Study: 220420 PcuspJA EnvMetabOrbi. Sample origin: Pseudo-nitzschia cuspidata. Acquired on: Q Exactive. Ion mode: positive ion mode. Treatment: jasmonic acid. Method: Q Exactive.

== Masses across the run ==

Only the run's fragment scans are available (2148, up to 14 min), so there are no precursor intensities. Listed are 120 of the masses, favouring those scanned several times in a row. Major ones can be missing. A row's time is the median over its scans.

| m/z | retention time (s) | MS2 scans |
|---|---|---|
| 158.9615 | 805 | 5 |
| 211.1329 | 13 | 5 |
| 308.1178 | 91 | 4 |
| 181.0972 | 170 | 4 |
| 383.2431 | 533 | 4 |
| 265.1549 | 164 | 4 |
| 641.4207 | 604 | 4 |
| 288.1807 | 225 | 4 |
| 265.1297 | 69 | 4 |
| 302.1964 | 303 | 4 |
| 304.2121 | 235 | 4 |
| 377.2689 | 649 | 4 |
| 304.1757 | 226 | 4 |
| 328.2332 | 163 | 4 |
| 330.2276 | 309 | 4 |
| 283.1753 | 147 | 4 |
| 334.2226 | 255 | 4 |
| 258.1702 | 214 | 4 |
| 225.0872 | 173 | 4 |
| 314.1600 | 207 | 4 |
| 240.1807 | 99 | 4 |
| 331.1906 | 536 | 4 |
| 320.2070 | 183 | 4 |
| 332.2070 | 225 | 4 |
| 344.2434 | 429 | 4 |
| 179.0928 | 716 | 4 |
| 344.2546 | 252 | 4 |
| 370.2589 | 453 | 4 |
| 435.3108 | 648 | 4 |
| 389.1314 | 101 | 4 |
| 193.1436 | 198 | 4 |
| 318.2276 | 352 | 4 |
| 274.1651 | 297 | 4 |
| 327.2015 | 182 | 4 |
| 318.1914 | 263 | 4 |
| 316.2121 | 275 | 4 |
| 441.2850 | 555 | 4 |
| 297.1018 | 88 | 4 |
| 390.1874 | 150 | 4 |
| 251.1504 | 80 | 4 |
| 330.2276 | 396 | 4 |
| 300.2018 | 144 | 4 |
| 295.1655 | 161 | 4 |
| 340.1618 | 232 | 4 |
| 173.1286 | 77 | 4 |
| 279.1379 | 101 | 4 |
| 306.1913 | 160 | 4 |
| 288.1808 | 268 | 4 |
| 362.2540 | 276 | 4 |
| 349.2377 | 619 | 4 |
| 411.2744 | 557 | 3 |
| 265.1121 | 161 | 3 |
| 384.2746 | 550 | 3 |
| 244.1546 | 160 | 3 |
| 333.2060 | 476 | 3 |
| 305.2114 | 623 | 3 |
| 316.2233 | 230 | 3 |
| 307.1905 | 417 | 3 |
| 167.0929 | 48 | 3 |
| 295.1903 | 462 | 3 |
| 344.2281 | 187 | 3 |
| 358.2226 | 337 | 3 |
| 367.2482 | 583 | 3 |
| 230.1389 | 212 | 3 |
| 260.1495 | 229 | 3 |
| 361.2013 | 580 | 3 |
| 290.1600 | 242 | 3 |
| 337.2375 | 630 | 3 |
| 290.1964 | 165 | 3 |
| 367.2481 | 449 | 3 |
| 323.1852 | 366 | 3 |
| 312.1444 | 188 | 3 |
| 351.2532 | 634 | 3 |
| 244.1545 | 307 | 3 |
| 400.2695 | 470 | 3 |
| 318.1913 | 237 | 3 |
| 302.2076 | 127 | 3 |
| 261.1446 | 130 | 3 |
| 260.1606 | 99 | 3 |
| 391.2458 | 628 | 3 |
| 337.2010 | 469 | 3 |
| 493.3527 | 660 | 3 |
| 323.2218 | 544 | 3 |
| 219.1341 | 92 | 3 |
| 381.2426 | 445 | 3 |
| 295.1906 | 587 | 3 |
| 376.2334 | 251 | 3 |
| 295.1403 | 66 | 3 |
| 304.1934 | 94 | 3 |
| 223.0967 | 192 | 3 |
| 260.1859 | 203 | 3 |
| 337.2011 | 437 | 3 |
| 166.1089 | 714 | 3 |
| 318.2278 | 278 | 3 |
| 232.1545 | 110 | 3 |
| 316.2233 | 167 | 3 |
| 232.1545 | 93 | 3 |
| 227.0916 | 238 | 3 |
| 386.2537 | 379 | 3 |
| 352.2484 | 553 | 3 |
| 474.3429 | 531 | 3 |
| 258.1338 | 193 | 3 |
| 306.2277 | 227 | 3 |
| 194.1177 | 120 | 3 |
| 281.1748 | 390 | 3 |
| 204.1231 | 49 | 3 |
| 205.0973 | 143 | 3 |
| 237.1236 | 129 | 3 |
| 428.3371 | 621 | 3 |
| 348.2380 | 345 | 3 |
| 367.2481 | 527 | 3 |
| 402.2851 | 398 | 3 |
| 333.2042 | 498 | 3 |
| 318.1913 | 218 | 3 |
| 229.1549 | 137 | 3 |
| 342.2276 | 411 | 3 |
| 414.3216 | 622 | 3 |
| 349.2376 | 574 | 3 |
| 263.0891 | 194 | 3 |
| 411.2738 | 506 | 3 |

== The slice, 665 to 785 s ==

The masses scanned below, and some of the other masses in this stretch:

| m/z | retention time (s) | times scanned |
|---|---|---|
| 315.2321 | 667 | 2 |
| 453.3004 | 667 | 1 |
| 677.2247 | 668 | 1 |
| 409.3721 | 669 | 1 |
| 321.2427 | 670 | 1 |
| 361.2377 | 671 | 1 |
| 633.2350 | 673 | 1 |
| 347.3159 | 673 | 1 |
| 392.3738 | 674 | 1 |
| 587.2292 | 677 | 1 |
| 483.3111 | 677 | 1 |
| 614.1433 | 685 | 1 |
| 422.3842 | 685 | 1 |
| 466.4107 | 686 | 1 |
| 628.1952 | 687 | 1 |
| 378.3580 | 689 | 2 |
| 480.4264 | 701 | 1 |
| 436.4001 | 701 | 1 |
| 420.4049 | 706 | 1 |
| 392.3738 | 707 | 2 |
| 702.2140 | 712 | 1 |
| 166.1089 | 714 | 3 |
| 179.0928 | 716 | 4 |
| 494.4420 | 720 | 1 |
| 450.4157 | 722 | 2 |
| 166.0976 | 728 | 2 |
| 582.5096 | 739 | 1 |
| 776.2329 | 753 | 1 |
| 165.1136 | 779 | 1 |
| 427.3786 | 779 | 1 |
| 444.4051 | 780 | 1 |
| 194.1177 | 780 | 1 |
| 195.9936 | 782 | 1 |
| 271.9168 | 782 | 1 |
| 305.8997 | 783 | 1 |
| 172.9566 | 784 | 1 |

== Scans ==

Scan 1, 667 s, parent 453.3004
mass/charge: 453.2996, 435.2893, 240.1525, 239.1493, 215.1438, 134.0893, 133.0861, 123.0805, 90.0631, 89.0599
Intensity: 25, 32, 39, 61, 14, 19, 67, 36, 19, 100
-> Ion formula probably C29H41O4+.
Fragment ions:
m/z 215.1438 C15H19O+
m/z 435.2893 C29H39O3+ (H2O lost)
m/z 453.2996 C29H41O4+ (precursor)

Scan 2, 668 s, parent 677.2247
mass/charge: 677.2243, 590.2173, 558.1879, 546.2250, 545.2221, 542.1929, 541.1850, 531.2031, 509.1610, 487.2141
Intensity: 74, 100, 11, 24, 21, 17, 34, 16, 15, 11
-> Tentative formulas, best first: C37H41O8S2+ 0.32. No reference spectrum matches.

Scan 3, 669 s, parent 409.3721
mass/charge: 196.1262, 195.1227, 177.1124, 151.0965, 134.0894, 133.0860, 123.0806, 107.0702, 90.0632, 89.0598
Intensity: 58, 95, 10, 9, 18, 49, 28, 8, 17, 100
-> By mass alone: 151.0965 C6H15O4+, 107.0702 C4H11O3+, 89.0598 C4H9O2+. Formula: undetermined. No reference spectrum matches.

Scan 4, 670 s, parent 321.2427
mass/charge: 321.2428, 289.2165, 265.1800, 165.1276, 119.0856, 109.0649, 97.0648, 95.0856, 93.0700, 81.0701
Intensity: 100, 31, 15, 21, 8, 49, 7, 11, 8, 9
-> Ion C20H33O3+, likely [M+H]+ of C20H32O3; structure open.
Fragment ions:
m/z 81.0701 C6H9+
m/z 93.0700 C7H9+
m/z 95.0856 C7H11+
m/z 97.0648 C6H9O+
m/z 109.0649 C7H9O+
m/z 119.0856 C9H11+
m/z 165.1276 C11H17O+
m/z 265.1800 C16H25O3+ (C4H8 lost)
m/z 289.2165 C19H29O2+ (CH4O lost)
m/z 321.2428 C20H33O3+ (precursor)

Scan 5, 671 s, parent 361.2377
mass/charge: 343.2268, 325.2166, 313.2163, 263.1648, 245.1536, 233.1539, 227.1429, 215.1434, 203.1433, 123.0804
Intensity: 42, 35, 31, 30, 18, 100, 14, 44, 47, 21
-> Composition C22H33O4+; not identified further.
Fragment ions:
m/z 203.1433 C14H19O+
m/z 215.1434 C15H19O+
m/z 227.1429 C16H19O+
m/z 233.1539 C15H21O2+
m/z 245.1536 C16H21O2+
m/z 263.1648 C16H23O3+ (C6H10O lost)
m/z 313.2163 C21H29O2+ (CH4O2 lost)
m/z 325.2166 C22H29O2+ (2 H2O lost)
m/z 343.2268 C22H31O3+ (H2O lost)

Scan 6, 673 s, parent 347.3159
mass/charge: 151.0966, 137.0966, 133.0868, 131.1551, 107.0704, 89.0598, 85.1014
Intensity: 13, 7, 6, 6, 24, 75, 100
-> Tentatively 2-[2-(2-tetradecoxyethoxy)ethoxy]ethanol, CCCCCCCCCCCCCCOCCOCCOCCO or a related isomer (C20H42O4, [M+H]+). Class: Organooxygen compounds.
Fragment ions:
m/z 85.1014 C6H13+
m/z 107.0704 C4H11O3+
m/z 151.0966 C6H15O4+

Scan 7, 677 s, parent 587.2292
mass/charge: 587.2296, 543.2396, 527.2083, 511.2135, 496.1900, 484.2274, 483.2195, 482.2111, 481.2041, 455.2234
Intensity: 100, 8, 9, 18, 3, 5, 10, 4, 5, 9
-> Ion C35H31N4O5+, likely [M+H]+ of C35H30N4O5; structure open.
Possible structures for C35H30N4O5 [M+H]+ (probability):
C=CC1=C(C)c2cc3[nH]c(c(C=CC(=O)O)c3C)c3c4nc(cc5[nH]c(cc1n2)c(C)c5C=C)C(C)=C4C(=O)C3C(=O)OC 0.44
none of these 0.56
Fragment ions:
m/z 482.2111 C34H28NO2+
m/z 483.2195 C32H27N4O+
m/z 484.2274 C34H30NO2+
m/z 511.2135 C33H27N4O2+ (C2H4O3 lost)
m/z 527.2083 C33H27N4O3+ (C2H4O2 lost)
m/z 543.2396 C34H31N4O3+ (CO2 lost)
m/z 587.2296 C35H31N4O5+ (precursor)

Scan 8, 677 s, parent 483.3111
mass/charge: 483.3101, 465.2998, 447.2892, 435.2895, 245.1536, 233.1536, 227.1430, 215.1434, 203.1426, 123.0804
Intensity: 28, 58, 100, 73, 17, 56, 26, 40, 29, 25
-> Level 4: C30H43O5+.
Fragment ions:
m/z 203.1426 C14H19O+
m/z 215.1434 C15H19O+
m/z 227.1430 C16H19O+
m/z 233.1536 C15H21O2+
m/z 245.1536 C16H21O2+
m/z 435.2895 C29H39O3+ (CH4O2 lost)
m/z 447.2892 C30H39O3+ (2 H2O lost)
m/z 465.2998 C30H41O4+ (H2O lost)
m/z 483.3101 C30H43O5+ (precursor)

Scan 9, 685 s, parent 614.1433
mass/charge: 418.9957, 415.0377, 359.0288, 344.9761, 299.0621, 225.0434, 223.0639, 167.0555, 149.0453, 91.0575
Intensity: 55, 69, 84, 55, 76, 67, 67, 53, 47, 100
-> Formula: undetermined. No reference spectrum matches.

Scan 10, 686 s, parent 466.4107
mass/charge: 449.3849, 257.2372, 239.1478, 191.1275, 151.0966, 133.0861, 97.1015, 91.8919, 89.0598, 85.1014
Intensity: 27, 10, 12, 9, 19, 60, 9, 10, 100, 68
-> Tentatively CCCCCCCCCCCCCCCOCCOCCOCCOCCOCCO or a related isomer (C25H52O6, [M+NH4]+). Class: Organooxygen compounds.
Fragment ions:
m/z 85.1014 C6H13+
m/z 97.1015 C7H13+
m/z 151.0966 C6H15O4+
m/z 191.1275 C9H19O4+
m/z 449.3849 C25H53O6+ (NH3 lost)

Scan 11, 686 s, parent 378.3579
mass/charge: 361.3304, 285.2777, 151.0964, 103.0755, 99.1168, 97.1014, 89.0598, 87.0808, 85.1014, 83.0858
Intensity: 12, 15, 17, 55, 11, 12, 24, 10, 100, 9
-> Ion C21H48NO4+, likely [M+NH4]+ of C21H44O4; structure open.
Fragment ions:
m/z 83.0858 C6H11+
m/z 85.1014 C6H13+
m/z 87.0808 C5H11O+
m/z 97.1014 C7H13+
m/z 99.1168 C7H15+
m/z 103.0755 C5H11O2+
m/z 151.0964 C6H15O4+

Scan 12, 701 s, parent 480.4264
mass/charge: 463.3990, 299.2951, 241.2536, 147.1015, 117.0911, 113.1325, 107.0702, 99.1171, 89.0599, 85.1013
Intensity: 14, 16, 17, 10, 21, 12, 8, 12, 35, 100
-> Ion C26H58NO6+, likely [M+NH4]+ of C26H54O6; structure open. Class: Organooxygen compounds.
Possible structures for C26H54O6 [M+NH4]+ (probability):
CCCCCCCCCCCCCOCC(C)OCC(C)OCC(C)OCCOCCO 0.47
none of these 0.53
Fragment ions:
m/z 85.1013 C6H13+
m/z 99.1171 C7H15+
m/z 107.0702 C4H11O3+
m/z 113.1325 C8H17+
m/z 117.0911 C6H13O2+
m/z 147.1015 C7H15O3+
m/z 241.2536 C16H33O+
m/z 463.3990 C26H55O6+ (NH3 lost)

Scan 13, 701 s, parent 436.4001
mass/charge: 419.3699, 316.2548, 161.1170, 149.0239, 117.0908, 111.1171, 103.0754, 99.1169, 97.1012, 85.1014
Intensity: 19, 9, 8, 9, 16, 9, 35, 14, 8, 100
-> Ion C24H54NO5+, likely [M+NH4]+ of C24H50O5; structure open.
Possible structures for C24H50O5 [M+NH4]+ (probability):
CCCCCCCCCCCCCOCC(C)OCC(C)OCC(C)OCCO (in silico) 0.07
CCCCCCCCCCCCCOCC(C)OCC(C)OCCOCCOC (in silico) 0.06
none of these 0.87
Fragment ions:
m/z 85.1014 C6H13+
m/z 97.1012 C7H13+
m/z 99.1169 C7H15+
m/z 103.0754 C5H11O2+
m/z 111.1171 C8H15+
m/z 117.0908 C6H13O2+
m/z 161.1170 C8H17O3+

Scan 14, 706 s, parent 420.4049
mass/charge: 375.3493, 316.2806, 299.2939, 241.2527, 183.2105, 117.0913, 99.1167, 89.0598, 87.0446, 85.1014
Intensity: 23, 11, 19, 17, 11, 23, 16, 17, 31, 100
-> Ion C24H54NO4+, likely [M+NH4]+ of C24H50O4; structure open.
Possible structures for C24H50O4 [M+NH4]+ (probability):
CCCCCCCCCCCCCOCC(C)OCC(C)OCC(C)OCC (in silico) 0.14
CCCCCCCCCCCCCCCOCC(C)OCC(C)OCC(C)O (in silico) 0.03
none of these 0.83
Fragment ions:
m/z 85.1014 C6H13+
m/z 87.0446 C4H7O2+
m/z 99.1167 C7H15+
m/z 117.0913 C6H13O2+
m/z 183.2105 C13H27+

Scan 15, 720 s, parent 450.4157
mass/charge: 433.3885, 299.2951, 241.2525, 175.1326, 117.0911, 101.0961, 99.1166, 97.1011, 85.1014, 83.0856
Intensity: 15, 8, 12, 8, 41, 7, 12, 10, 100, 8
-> Ion C25H56NO5+, likely [M+NH4]+ of C25H52O5; structure open.
Possible structures for C25H52O5 [M+NH4]+ (probability):
CCCCCCCCCCCCCOCC(C)OCC(C)OCC(C)OCC(C)O (in silico) 0.17
CC(C)CCCCCCCCCCOCC(C)OCC(C)OCC(C)OCC(C)O (in silico) 0.03
none of these 0.80
Fragment ions:
m/z 83.0856 C6H11+
m/z 85.1014 C6H13+
m/z 97.1011 C7H13+
m/z 99.1166 C7H15+
m/z 101.0961 C6H13O+
m/z 117.0911 C6H13O2+
m/z 175.1326 C9H19O3+
m/z 241.2525 C16H33O+
m/z 433.3885 C25H53O5+ (NH3 lost)

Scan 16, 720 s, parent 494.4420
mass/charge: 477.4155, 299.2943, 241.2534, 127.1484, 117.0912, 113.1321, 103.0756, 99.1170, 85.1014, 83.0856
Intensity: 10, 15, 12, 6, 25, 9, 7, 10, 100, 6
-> Ion C27H60NO6+, likely [M+NH4]+ of C27H56O6; structure open.
Fragment ions:
m/z 83.0856 C6H11+
m/z 85.1014 C6H13+
m/z 99.1170 C7H15+
m/z 103.0756 C5H11O2+
m/z 113.1321 C8H17+
m/z 117.0912 C6H13O2+
m/z 127.1484 C9H19+
m/z 241.2534 C16H33O+
m/z 477.4155 C27H57O6+ (NH3 lost)

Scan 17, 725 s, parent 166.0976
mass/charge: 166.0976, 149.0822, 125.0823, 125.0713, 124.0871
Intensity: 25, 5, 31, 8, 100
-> Ion C8H12N3O+, likely [M+H]+ of C8H11N3O; structure open.
Possible structures for C8H11N3O [M+H]+ (probability):
N-(2,5-dimethylpyrimidin-4-yl)acetamide, CC(=O)Nc1nc(C)ncc1C (in silico) 0.08
N-(2,6-dimethylpyrimidin-4-yl)acetamide, CC(=O)Nc1cc(C)nc(C)n1 (in silico) 0.06
N-(4,6-dimethylpyrimidin-2-yl)acetamide, CC(=O)Nc1nc(C)cc(C)n1 0.06
none of these 0.80
Fragment ions:
m/z 124.0871 C6H10N3+ (C2H2O lost)
m/z 125.0713 C6H9N2O+ (C2H3N lost)
m/z 166.0976 C8H12N3O+ (precursor)

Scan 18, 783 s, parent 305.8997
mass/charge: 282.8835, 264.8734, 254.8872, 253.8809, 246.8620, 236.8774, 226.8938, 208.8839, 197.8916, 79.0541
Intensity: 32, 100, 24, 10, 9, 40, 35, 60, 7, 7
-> Likely inorganic or metal-containing ion.

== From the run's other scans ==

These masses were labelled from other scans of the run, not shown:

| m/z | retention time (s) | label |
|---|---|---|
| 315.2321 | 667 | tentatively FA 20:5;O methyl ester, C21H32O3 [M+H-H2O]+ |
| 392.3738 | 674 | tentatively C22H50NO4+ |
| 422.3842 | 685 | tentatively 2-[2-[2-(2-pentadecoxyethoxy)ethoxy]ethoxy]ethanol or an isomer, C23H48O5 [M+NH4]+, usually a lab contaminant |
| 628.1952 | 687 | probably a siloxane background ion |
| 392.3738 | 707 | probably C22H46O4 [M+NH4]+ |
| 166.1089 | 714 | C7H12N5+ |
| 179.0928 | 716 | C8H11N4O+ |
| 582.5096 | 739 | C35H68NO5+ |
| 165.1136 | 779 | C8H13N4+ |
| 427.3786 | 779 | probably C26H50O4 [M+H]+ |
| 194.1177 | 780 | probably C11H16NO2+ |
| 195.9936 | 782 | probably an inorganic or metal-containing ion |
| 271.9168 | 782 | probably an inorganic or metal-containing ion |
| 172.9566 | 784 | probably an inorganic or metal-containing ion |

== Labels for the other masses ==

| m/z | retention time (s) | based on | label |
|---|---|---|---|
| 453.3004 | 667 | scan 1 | tentatively C29H41O4+ |
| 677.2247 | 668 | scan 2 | unknown |
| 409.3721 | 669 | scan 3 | unknown |
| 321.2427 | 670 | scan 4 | probably C20H32O3 [M+H]+ |
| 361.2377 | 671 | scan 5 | C22H33O4+ |
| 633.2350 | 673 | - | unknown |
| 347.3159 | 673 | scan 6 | tentatively 2-[2-(2-tetradecoxyethoxy)ethoxy]ethanol or an isomer, C20H42O4 [M+H]+, usually a lab contaminant |
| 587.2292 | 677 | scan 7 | probably C35H30N4O5 [M+H]+ |
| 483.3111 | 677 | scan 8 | C30H43O5+ |
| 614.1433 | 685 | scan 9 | unknown |
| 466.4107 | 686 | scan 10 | tentatively CCCCCCCCCCCCCCCOCCOCCOCCOCCOCCO or an isomer, C25H52O6 [M+NH4]+, usually a lab contaminant |
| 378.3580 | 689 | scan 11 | probably C21H44O4 [M+NH4]+ |
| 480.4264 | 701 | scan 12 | probably C26H54O6 [M+NH4]+ |
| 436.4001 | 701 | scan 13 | probably C24H50O5 [M+NH4]+ |
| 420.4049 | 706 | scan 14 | probably C24H50O4 [M+NH4]+ |
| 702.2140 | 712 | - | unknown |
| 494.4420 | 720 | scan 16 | probably C27H56O6 [M+NH4]+ |
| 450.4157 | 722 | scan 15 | probably C25H52O5 [M+NH4]+ |
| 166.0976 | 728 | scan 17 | probably C8H11N3O [M+H]+ |
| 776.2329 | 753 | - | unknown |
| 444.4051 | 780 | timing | probably [M+NH4]+ of the molecule that gives 427.3786 (C26H50O4) |
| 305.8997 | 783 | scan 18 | probably an inorganic or metal-containing ion |

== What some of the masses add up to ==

- At 779 s, 2 masses probably come from one molecule, C26H50O4: 427.3786 [M+H]+ and 444.4051 [M+NH4]+.